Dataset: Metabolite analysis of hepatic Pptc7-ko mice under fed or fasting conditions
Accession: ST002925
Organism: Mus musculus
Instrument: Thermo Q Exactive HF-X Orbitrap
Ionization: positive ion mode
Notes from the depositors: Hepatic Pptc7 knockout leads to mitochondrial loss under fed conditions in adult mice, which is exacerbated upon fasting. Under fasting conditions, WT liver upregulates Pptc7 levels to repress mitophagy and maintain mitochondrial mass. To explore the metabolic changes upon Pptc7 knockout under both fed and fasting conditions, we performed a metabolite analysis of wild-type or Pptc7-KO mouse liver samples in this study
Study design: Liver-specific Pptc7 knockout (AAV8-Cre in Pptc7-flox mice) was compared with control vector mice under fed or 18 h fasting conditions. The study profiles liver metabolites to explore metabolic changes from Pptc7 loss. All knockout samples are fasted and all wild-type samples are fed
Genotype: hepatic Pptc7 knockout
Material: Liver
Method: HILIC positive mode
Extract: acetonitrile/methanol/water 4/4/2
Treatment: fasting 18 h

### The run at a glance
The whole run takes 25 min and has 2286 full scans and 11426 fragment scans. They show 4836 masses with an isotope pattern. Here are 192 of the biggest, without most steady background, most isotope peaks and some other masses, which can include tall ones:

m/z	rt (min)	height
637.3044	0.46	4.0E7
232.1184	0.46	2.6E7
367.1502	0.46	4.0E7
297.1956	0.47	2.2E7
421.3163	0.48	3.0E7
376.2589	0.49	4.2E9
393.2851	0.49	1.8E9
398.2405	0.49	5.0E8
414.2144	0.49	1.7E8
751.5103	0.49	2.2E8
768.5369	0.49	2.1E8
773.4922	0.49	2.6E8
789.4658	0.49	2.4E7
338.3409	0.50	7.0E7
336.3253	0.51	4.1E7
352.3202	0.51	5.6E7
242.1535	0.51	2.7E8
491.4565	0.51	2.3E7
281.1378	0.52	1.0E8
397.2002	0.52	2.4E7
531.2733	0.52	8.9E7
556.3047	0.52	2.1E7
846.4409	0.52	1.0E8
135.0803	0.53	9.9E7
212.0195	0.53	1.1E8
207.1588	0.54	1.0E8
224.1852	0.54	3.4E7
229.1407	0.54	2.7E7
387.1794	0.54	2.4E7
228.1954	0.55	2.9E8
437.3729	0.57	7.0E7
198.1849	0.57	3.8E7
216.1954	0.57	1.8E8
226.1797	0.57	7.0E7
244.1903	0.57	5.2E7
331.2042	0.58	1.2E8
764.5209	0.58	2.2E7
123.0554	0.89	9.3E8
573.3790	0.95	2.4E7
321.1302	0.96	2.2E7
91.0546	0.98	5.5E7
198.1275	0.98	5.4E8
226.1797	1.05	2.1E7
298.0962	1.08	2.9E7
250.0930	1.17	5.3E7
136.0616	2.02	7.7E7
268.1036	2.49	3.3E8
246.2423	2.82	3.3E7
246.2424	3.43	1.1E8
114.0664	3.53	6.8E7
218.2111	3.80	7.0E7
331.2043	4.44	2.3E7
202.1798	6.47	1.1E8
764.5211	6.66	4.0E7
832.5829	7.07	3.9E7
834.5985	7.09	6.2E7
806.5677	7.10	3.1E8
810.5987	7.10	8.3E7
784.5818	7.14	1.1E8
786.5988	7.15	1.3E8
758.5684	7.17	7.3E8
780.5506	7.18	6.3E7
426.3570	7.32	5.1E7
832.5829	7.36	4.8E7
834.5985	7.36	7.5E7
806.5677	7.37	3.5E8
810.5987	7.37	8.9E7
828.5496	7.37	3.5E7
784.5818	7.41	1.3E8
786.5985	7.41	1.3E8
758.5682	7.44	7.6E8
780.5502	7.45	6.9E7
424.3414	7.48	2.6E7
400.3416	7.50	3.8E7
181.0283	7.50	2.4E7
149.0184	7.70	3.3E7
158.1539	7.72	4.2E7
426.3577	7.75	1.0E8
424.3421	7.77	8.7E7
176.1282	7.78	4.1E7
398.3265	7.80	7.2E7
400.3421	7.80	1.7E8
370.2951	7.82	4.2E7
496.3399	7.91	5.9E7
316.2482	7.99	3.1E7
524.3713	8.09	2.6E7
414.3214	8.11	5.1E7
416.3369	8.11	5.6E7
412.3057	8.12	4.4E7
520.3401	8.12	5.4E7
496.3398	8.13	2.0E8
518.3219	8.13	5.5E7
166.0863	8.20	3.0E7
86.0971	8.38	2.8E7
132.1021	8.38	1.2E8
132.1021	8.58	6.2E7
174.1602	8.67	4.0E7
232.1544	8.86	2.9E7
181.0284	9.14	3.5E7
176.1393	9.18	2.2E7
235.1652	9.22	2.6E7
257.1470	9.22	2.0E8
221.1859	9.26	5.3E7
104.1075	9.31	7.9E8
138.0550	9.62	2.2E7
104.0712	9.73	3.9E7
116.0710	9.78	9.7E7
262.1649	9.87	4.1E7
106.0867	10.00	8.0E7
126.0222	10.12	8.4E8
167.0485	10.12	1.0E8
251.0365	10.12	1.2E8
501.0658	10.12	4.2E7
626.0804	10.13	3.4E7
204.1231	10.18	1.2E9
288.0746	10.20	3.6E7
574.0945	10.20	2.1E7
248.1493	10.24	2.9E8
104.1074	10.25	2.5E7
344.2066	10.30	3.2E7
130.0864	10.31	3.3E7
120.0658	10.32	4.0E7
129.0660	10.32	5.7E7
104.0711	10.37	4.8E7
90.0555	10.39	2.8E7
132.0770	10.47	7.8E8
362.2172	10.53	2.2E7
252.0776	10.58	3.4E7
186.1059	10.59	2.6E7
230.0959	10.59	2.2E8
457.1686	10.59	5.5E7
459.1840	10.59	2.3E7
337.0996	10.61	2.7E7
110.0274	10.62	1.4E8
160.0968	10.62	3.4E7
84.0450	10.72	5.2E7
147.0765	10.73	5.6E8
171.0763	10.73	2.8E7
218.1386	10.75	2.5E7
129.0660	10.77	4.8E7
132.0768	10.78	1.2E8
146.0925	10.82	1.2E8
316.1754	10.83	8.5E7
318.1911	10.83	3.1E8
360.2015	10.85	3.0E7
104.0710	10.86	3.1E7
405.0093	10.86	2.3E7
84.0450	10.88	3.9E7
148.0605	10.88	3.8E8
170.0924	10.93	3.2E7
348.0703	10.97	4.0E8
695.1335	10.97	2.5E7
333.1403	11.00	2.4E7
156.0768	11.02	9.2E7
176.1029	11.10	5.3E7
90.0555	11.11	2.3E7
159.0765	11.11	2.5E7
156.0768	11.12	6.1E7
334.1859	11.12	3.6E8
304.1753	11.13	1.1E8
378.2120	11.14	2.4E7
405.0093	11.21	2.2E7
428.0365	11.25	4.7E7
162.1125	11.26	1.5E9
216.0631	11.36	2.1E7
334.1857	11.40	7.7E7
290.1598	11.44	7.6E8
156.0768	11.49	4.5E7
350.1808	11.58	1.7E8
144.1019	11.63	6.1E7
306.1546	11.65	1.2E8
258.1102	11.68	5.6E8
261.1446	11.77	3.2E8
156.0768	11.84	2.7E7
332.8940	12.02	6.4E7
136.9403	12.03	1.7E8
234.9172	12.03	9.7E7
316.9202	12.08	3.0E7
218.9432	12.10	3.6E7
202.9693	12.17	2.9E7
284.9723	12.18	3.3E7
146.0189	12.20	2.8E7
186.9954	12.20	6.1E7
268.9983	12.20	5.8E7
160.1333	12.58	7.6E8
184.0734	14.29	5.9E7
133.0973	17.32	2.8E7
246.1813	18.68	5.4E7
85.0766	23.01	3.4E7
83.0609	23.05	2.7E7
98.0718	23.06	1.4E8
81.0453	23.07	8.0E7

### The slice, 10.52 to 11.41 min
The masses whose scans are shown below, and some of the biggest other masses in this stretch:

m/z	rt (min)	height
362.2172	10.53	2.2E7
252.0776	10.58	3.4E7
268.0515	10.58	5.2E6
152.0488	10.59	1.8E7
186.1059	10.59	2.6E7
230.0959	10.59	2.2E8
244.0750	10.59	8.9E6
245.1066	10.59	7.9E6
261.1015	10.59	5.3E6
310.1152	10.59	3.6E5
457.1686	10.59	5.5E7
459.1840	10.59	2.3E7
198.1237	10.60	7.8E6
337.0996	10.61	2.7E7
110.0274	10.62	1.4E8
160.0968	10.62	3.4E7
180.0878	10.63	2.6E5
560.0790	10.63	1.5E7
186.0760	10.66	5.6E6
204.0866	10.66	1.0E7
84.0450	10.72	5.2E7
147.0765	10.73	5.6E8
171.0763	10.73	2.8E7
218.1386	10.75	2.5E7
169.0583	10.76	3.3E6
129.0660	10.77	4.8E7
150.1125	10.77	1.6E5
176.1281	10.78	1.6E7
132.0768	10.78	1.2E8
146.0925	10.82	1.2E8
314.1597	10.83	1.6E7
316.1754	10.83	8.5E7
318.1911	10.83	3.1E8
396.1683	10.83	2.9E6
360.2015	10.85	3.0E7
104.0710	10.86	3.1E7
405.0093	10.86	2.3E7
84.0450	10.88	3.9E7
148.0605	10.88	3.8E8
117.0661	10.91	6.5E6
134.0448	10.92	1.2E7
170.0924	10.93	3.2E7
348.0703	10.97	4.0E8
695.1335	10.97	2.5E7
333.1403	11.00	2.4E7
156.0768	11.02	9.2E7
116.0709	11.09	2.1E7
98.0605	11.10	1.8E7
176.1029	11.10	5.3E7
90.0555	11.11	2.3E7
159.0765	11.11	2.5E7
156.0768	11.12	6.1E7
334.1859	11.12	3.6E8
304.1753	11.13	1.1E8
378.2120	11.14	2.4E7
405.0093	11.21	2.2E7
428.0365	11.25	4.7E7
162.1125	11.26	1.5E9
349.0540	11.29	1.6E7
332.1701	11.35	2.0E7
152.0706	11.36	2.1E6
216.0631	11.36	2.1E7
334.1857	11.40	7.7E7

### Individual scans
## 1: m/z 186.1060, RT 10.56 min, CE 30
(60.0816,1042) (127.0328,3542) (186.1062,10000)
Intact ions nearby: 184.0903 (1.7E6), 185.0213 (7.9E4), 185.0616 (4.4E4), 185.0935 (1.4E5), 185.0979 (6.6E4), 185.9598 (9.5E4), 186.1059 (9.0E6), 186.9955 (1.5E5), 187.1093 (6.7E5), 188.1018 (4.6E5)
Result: The ion is C8H16N3S+. May be an in-source fragment.
Peaks:
60.0816 = C3H10N+
127.0328 = C5H7N2S+
186.1062 = C8H16N3S+ precursor

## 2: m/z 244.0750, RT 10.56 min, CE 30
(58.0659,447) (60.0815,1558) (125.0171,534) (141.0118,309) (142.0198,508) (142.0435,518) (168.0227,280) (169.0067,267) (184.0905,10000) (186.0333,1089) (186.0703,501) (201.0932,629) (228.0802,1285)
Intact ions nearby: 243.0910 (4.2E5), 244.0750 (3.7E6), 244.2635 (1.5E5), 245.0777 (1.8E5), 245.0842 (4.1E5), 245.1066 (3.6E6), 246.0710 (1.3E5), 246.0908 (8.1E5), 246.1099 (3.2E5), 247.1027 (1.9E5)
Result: The ion is C9H14N3O3S+. A better scan would help confirm this.
Peaks:
58.0659 = C3H8N+
60.0815 = C3H10N+
125.0171 = C5H5N2S+
142.0435 = C5H8N3S+
186.0333 = C6H8N3O2S+
186.0703 = C7H12N3OS+

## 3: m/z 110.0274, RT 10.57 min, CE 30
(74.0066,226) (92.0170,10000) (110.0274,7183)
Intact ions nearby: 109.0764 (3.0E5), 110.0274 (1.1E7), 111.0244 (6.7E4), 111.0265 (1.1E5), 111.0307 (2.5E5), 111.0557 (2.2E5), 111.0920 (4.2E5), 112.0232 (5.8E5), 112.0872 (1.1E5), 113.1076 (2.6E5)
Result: [M+H]+ of C2H7NO2S; best candidate, uncertain: Hypotaurine, NCCS(=O)O.
Structure candidates for C2H7NO2S [M+H]+, most likely first:
Hypotaurine, NCCS(=O)O: 0.66
something else: 0.34
Peaks:
92.0170 = C2H6NOS+
110.0274 = C2H8NO2S+ precursor

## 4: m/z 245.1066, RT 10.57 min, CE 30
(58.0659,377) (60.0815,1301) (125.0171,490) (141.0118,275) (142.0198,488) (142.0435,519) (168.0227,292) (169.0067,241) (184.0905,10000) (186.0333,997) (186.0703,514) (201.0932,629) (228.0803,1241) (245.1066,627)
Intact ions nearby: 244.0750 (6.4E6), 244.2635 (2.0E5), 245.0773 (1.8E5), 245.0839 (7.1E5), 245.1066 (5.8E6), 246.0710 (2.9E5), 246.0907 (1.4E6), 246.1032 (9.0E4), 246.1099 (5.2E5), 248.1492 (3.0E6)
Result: The ion is C9H17N4O2S+.
Peaks:
60.0815 = C3H10N+
125.0171 = C5H5N2S+
142.0435 = C5H8N3S+
184.0905 = C8H14N3S+
186.0333 = C6H8N3O2S+
186.0703 = C7H12N3OS+
228.0803 = C9H14N3O2S+
245.1066 = C9H17N4O2S+ precursor

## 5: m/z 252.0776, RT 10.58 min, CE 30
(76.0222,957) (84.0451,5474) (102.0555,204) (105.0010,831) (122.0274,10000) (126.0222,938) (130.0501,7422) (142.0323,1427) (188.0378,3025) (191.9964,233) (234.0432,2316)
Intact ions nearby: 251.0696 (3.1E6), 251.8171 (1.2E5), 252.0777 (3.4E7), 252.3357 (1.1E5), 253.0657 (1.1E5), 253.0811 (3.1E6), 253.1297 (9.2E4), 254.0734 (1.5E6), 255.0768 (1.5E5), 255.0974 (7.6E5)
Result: Likely Ergothioneine, C[N+](C)(C)C(Cc1cnc([S-])[nH]1)C(=O)O (C9H15N3O2S, [M+Na]+). This ion alone may not settle the call.
Peaks:
76.0222 = C2H6NS+
84.0451 = C4H6NO+
105.0010 = C3H5O2S+
122.0274 = C3H8NO2S+
130.0501 = C6H7N2Na+•
142.0323 = C6H8NOS+

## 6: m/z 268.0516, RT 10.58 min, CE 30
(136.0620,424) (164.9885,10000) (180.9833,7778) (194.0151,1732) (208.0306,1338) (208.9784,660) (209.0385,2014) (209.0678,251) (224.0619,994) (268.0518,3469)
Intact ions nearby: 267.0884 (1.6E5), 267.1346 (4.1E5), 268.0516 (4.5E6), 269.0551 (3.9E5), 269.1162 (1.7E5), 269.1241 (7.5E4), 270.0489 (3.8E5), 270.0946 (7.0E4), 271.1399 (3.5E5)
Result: Comes out with scan 5, and the two masses fit one molecule, C9H15N3O2S, as [M+Na]+ there and [M+K]+ here. Likely Ergothioneine, C[N+](C)(C)C(Cc1cnc([S-])[nH]1)C(=O)O (C9H15N3O2S, [M+K]+). This ion alone may not settle the call.
Peaks:
164.9885 = C5H6KN2S+
180.9833 = C5H6KN2OS+
194.0151 = C6H9KN3S+
208.0306 = C7H11KN3S+
208.9784 = C6H6KN2O2S+ from *C(Cc1cnc([S-])[nH]1)C(=O)O
224.0619 = C8H15KN3S+
268.0518 = C9H15KN3O2S+ precursor

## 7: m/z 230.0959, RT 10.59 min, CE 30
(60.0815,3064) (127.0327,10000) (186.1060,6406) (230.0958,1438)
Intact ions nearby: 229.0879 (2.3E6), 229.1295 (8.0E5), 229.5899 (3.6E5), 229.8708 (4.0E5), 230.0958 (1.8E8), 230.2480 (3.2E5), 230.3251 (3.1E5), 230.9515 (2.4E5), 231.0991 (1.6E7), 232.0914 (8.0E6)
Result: Elutes with scan 5, and together they fit one molecule, C9H15N3O2S, as [M+Na]+ there and [M+H]+ here. That would make the ion C9H16N3O2S+.
Peaks:
60.0815 = C3H10N+
127.0327 = C5H7N2S+
186.1060 = C8H16N3S+
230.0958 = C9H16N3O2S+ precursor

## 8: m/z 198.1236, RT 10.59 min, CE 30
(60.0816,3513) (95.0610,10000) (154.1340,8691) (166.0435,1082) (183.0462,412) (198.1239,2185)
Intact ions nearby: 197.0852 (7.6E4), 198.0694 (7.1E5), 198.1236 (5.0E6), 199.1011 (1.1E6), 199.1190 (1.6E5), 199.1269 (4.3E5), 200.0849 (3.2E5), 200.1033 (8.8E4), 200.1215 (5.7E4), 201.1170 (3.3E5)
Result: [M+H]+ of C9H15N3O2; best candidate, uncertain: Hercynine, C[N+](C)(C)C(Cc1cnc[nH]1)C(=O)[O-].
Structure candidates for C9H15N3O2 [M+H]+, most likely first:
Hercynine, C[N+](C)(C)C(Cc1cnc[nH]1)C(=O)[O-]: 0.70
something else: 0.30
Peaks:
60.0816 = C3H10N+
95.0610 = C5H7N2+
154.1340 = C8H16N3+
198.1239 = C9H16N3O2+ precursor

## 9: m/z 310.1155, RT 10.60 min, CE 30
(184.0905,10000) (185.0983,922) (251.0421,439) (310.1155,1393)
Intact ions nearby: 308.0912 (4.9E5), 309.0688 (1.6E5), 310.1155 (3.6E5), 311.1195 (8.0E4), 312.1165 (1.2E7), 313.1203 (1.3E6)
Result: Unknown.

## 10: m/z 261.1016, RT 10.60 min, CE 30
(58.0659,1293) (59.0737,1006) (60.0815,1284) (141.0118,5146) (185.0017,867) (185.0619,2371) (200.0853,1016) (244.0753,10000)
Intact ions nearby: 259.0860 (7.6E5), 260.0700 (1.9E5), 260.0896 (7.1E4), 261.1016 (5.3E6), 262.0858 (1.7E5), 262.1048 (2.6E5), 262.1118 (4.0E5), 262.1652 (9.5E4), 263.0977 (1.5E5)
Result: The ion is C9H17N4O3S+. This ion alone may not settle the call.
Peaks:
58.0659 = C3H8N+
60.0815 = C3H10N+
141.0118 = C5H5N2OS+
185.0619 = C7H11N3OS+•
200.0853 = C8H14N3OS+
244.0753 = C9H14N3O3S+

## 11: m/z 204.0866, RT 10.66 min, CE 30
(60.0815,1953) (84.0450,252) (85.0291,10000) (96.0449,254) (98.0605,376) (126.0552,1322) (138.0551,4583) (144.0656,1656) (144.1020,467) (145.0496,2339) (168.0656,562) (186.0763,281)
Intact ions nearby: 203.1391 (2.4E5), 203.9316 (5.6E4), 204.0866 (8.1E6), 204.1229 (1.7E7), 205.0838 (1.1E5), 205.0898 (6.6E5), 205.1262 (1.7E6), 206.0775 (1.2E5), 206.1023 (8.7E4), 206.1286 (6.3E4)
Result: The ion is C8H14NO5+.
Peaks:
60.0815 = C3H10N+
85.0291 = C4H5O2+
126.0552 = C6H8NO2+
138.0551 = C7H8NO2+
144.0656 = C6H10NO3+
145.0496 = C6H9O4+
168.0656 = C8H10NO3+

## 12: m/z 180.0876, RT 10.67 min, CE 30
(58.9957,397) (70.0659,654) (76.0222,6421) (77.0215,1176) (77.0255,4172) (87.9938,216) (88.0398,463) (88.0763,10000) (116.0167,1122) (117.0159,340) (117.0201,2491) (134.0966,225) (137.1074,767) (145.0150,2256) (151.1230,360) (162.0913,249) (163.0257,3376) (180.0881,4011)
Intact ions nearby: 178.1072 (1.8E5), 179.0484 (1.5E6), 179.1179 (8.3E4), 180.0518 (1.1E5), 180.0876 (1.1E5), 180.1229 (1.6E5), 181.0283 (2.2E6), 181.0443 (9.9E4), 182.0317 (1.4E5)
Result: Low-mass fragments fit 88.0763 C4H10NO+, 70.0659 C4H8N+. The spectrum may be mixed.

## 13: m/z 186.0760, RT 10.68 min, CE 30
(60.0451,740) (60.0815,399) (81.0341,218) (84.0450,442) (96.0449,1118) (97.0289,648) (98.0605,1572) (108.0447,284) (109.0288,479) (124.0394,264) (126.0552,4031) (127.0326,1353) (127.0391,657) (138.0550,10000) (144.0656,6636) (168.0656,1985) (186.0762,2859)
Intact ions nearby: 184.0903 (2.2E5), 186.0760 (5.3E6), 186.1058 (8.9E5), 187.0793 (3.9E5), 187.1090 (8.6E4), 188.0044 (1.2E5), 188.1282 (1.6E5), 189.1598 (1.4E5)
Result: The ion is C8H12NO4+.
Peaks:
60.0451 = C2H6NO+
84.0450 = C4H6NO+
96.0449 = C5H6NO+
97.0289 = C5H5O2+
98.0605 = C5H8NO+
109.0288 = C6H5O2+
126.0552 = C6H8NO2+
127.0391 = C6H7O3+
138.0550 = C7H8NO2+
144.0656 = C6H10NO3+
168.0656 = C8H10NO3+
186.0762 = C8H12NO4+ precursor

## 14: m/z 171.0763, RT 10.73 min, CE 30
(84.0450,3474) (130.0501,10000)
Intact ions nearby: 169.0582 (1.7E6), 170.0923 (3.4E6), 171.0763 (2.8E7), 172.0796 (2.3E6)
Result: The ion is C7H11N2O3+.
Peaks:
84.0450 = C4H6NO+
130.0501 = C5H8NO3+

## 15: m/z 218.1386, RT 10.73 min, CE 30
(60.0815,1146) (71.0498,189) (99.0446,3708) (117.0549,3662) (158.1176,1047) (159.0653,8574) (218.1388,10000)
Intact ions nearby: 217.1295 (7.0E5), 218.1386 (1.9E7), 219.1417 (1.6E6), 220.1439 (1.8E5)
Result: C10H20NO4+; most likely C10H20NO4 as [M]+. No structure assigned.
Peaks:
60.0815 = C3H10N+
99.0446 = C5H7O2+
117.0549 = C5H9O3+
158.1176 = C8H16NO2+
159.0653 = C7H11O4+
218.1388 = C10H20NO4+ precursor

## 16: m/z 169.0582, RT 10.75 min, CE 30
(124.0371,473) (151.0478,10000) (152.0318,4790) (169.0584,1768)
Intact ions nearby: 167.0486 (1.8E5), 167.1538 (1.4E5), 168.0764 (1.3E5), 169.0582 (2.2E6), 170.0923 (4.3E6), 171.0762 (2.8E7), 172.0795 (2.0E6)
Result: C5H10N2O3, seen as [M+Na]+; assigned to Glutamine, NC(=O)CCC(N)C(=O)O.
Structure candidates for C5H10N2O3 [M+Na]+, most likely first:
Glutamine, NC(=O)CCC(N)C(=O)O: 0.94
something else: 0.06
Peaks:
124.0371 = C4H7NNaO2+
151.0478 = C5H8N2NaO2+
152.0318 = C5H7NNaO3+
169.0584 = C5H10N2NaO3+ precursor

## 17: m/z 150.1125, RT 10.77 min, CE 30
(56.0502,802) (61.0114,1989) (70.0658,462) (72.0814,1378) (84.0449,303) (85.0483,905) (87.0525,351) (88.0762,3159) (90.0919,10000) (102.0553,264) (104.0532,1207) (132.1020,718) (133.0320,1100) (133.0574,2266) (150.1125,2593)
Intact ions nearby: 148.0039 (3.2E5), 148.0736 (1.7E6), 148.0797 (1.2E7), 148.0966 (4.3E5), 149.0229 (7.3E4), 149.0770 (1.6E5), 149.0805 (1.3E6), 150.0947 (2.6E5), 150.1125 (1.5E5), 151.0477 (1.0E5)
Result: The ion is C6H16NO3+.
Structure candidates for C6H15NO3 [M+H]+, most likely first:
CC(NCCCO)C(O)O: 0.18
something else: 0.82
Peaks:
56.0502 = C3H6N+
70.0658 = C4H8N+
72.0814 = C4H10N+
88.0762 = C4H10NO+
90.0919 = C4H12NO+
132.1020 = C6H14NO2+
150.1125 = C6H16NO3+ precursor

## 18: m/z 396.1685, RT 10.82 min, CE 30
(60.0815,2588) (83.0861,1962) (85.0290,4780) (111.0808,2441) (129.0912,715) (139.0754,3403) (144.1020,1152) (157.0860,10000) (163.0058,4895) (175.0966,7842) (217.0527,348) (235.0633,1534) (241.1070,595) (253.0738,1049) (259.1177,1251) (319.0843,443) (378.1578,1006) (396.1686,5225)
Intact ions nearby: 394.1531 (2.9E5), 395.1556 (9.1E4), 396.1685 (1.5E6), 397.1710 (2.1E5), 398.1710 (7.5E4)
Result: Formula only (level 4): C16H29NO8S, [M+H]+.
Peaks:
60.0815 = C3H10N+
83.0861 = C6H11+
85.0290 = C4H5O2+
111.0808 = C7H11O+
129.0912 = C7H13O2+
139.0754 = C8H11O2+
144.1020 = C7H14NO2+
157.0860 = C8H13O3+
163.0058 = C5H7O4S+
175.0966 = C8H15O4+
235.0633 = C9H15O5S+
241.1070 = C12H17O5+
253.0738 = C9H17O6S+
259.1177 = C12H19O6+
319.0843 = C13H19O7S+
378.1578 = C16H28NO7S+
396.1686 = C16H30NO8S+ precursor

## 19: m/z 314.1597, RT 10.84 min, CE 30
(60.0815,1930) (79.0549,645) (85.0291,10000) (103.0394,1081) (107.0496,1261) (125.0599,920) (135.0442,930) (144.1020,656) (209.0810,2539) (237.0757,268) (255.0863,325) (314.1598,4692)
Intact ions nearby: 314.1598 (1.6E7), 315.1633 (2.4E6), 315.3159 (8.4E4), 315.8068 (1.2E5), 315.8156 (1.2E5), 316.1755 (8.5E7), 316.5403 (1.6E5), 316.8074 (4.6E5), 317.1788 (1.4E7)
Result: The ion is C15H24NO6+.
Peaks:
60.0815 = C3H10N+
79.0549 = C6H7+
85.0291 = C4H5O2+
103.0394 = C4H7O3+
107.0496 = C7H7O+
125.0599 = C7H9O2+
135.0442 = C8H7O2+
144.1020 = C7H14NO2+
209.0810 = C11H13O4+
314.1598 = C15H24NO6+ precursor

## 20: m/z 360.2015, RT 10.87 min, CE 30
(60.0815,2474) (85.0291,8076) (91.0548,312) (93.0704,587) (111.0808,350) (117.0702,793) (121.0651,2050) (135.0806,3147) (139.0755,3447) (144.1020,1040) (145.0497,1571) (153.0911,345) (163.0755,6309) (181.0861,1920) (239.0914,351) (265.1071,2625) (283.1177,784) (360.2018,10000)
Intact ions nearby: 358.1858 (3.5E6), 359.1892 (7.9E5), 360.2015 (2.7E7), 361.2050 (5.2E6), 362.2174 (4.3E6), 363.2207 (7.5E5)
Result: The ion is C17H30NO7+.
Peaks:
60.0815 = C3H10N+
85.0291 = C4H5O2+
93.0704 = C7H9+
111.0808 = C7H11O+
117.0702 = C9H9+
121.0651 = C8H9O+
135.0806 = C9H11O+
139.0755 = C8H11O2+
144.1020 = C7H14NO2+
145.0497 = C6H9O4+
153.0911 = C9H13O2+
163.0755 = C10H11O2+
181.0861 = C10H13O3+
265.1071 = C14H17O5+
283.1177 = C14H19O6+
360.2018 = C17H30NO7+ precursor

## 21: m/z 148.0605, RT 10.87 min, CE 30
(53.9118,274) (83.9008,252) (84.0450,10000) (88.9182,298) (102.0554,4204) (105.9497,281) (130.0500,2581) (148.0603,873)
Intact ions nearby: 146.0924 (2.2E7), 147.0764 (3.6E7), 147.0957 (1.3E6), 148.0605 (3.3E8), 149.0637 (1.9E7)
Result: The ion is C5H10NO4+.
Peaks:
84.0450 = C4H6NO+
102.0554 = C4H8NO2+
130.0500 = C5H8NO3+
148.0603 = C5H10NO4+ precursor

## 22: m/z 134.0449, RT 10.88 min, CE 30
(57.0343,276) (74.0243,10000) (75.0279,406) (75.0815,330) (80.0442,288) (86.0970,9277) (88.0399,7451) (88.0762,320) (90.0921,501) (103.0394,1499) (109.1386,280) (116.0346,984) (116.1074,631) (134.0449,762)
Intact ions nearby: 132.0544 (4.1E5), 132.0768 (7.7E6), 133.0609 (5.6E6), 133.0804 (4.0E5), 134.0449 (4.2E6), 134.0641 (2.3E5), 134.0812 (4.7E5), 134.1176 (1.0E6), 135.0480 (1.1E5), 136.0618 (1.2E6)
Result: C4H7NO4, seen as [M+H]+; assigned to Aspartic acid, NC(CC(=O)O)C(=O)O. Likely class: Carboxylic acids and derivatives.
Structure candidates for C4H7NO4 [M+H]+, most likely first:
Aspartic acid, NC(CC(=O)O)C(=O)O: 0.95
something else: 0.05
Peaks:
74.0243 = C2H4NO2+
88.0399 = C3H6NO2+
116.0346 = C4H6NO3+
134.0449 = C4H8NO4+ precursor

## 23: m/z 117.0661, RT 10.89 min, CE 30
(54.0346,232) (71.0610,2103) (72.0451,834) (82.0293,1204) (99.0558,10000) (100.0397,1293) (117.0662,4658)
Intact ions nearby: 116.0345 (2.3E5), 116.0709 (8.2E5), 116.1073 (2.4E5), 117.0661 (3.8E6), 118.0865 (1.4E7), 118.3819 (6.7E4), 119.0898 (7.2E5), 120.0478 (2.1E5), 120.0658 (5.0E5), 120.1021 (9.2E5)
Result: C4H9N2O2+; most likely C4H8N2O2 as [M+H]+. No structure assigned.
Structure candidates for C4H8N2O2 [M+H]+, most likely first:
4-amino-4-iminobutanoic acid, N=C(N)CCC(=O)O (in silico): 0.18
N=CC(N)CC(=O)O (in silico): 0.04
something else: 0.78
Peaks:
71.0610 = C3H7N2+
72.0451 = C3H6NO+
82.0293 = C4H4NO+
99.0558 = C4H7N2O+
100.0397 = C4H6NO2+
117.0662 = C4H9N2O2+ precursor

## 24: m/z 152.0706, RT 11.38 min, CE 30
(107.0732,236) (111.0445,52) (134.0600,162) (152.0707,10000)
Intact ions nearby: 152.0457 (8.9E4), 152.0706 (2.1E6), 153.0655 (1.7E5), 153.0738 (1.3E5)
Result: C8H10NO2+; most likely C8H9NO2 as [M+H]+. No structure assigned.
Structure candidates for C8H9NO2 [M+H]+, most likely first:
2-(6-methyl-3-pyridinyl)acetic acid, Cc1ccc(CC(=O)O)cn1: 0.06
3,7-dihydro-2H-pyrrolizine-1-carboxylic acid, O=C(O)C1=C2CC=CN2CC1: 0.04
2-(4-methyl-3-pyridinyl)acetic acid, Cc1ccncc1CC(=O)O: 0.03
something else: 0.87
Peaks:
107.0732 = C7H9N+•
111.0445 = C6H7O2+
134.0600 = C8H8NO+
152.0707 = C8H10NO2+ precursor

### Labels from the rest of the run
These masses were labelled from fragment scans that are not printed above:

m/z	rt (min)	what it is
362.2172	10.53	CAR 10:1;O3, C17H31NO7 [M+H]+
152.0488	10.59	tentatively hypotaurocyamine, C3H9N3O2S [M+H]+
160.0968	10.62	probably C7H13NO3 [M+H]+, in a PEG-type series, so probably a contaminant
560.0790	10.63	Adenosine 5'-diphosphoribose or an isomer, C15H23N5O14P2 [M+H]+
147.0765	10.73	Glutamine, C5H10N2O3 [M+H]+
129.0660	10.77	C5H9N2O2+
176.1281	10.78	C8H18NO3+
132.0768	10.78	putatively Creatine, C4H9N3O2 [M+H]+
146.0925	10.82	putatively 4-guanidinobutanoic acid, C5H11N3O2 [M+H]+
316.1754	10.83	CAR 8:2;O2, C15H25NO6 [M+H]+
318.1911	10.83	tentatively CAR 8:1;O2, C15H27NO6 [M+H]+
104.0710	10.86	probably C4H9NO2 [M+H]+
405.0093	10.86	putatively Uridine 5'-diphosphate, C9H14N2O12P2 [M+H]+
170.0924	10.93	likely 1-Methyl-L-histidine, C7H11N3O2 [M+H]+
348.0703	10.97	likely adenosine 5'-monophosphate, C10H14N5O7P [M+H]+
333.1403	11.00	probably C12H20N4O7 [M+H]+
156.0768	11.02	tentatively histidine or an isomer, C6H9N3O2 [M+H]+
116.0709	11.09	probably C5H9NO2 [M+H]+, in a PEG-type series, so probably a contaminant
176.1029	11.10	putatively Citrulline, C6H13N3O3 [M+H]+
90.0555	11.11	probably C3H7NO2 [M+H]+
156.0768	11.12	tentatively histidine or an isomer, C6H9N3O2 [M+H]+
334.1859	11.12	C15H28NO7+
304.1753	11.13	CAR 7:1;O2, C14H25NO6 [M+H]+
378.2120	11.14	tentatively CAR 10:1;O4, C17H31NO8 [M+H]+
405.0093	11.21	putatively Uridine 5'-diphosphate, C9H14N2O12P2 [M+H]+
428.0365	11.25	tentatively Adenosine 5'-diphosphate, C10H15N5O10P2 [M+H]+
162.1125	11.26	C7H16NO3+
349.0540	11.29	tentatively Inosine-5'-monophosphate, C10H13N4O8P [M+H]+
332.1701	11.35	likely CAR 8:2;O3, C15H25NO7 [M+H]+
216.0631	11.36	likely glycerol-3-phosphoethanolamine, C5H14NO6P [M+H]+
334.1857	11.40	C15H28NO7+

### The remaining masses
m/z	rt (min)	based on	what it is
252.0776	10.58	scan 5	likely Ergothioneine, C9H15N3O2S [M+Na]+
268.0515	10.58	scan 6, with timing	probably [M+K]+ of the molecule that gives 252.0776 (likely Ergothioneine)
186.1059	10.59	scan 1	C8H16N3S+
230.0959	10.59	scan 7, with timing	probably [M+H]+ of the molecule that gives 252.0776 (likely Ergothioneine)
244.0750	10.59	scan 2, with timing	C9H14N3O3S+, probably an in-source fragment of the molecule that gives 261.1015 (C9H17N4O3S+)
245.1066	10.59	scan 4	C9H17N4O2S+
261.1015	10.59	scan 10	probably C9H17N4O3S+
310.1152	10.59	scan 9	no label
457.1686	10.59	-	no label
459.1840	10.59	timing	probably [2M+H]+ of the molecule that gives 252.0776 (likely Ergothioneine)
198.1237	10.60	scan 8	tentatively Hercynine, C9H15N3O2 [M+H]+
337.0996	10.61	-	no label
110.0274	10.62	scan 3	tentatively Hypotaurine, C2H7NO2S [M+H]+
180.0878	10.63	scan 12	no label
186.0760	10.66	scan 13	C8H12NO4+
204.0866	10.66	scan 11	C8H14NO5+
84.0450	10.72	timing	probably an in-source fragment of the molecule that gives 171.0763 (C7H11N2O3+)
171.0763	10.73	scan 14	C7H11N2O3+
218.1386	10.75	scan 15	probably C10H20NO4 [M]+
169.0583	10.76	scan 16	Glutamine, C5H10N2O3 [M+Na]+
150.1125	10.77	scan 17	C6H16NO3+
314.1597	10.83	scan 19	C15H24NO6+
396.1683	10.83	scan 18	probably C16H29NO8S [M+H]+
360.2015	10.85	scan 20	C17H30NO7+
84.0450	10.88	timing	probably an in-source fragment of the molecule that gives 148.0605 (C5H10NO4+)
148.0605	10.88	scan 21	C5H10NO4+
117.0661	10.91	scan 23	probably C4H8N2O2 [M+H]+
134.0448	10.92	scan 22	Aspartic acid, C4H7NO4 [M+H]+
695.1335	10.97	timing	probably [2M+H]+ of the molecule that gives 348.0703 (likely adenosine 5'-monophosphate)
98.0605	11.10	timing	probably [M+H-H2O]+ of the molecule that gives 116.0709 (C5H9NO2), in a PEG-type series, so probably a contaminant
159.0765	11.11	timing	probably [M+H-NH3]+ of the molecule that gives 176.1029 (putatively Citrulline)
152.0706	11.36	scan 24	probably C8H9NO2 [M+H]+

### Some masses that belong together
- At 10.58 min, 4 masses probably come from one molecule, likely Ergothioneine (C9H15N3O2S): 252.0776 [M+Na]+, 230.0959 [M+H]+, 268.0515 [M+K]+ and 459.1840 [2M+H]+.
- At 10.97 min, 2 masses probably come from one molecule, likely adenosine 5'-monophosphate (C10H14N5O7P): 348.0703 [M+H]+ and 695.1335 [2M+H]+.
- At 11.09 min, 2 masses probably come from one molecule, C5H9NO2, in a PEG-type series, so probably a contaminant: 116.0709 [M+H]+ and 98.0605 [M+H-H2O]+.
- At 11.10 min, 2 masses probably come from one molecule, putatively Citrulline (C6H13N3O3): 176.1029 [M+H]+ and 159.0765 [M+H-NH3]+.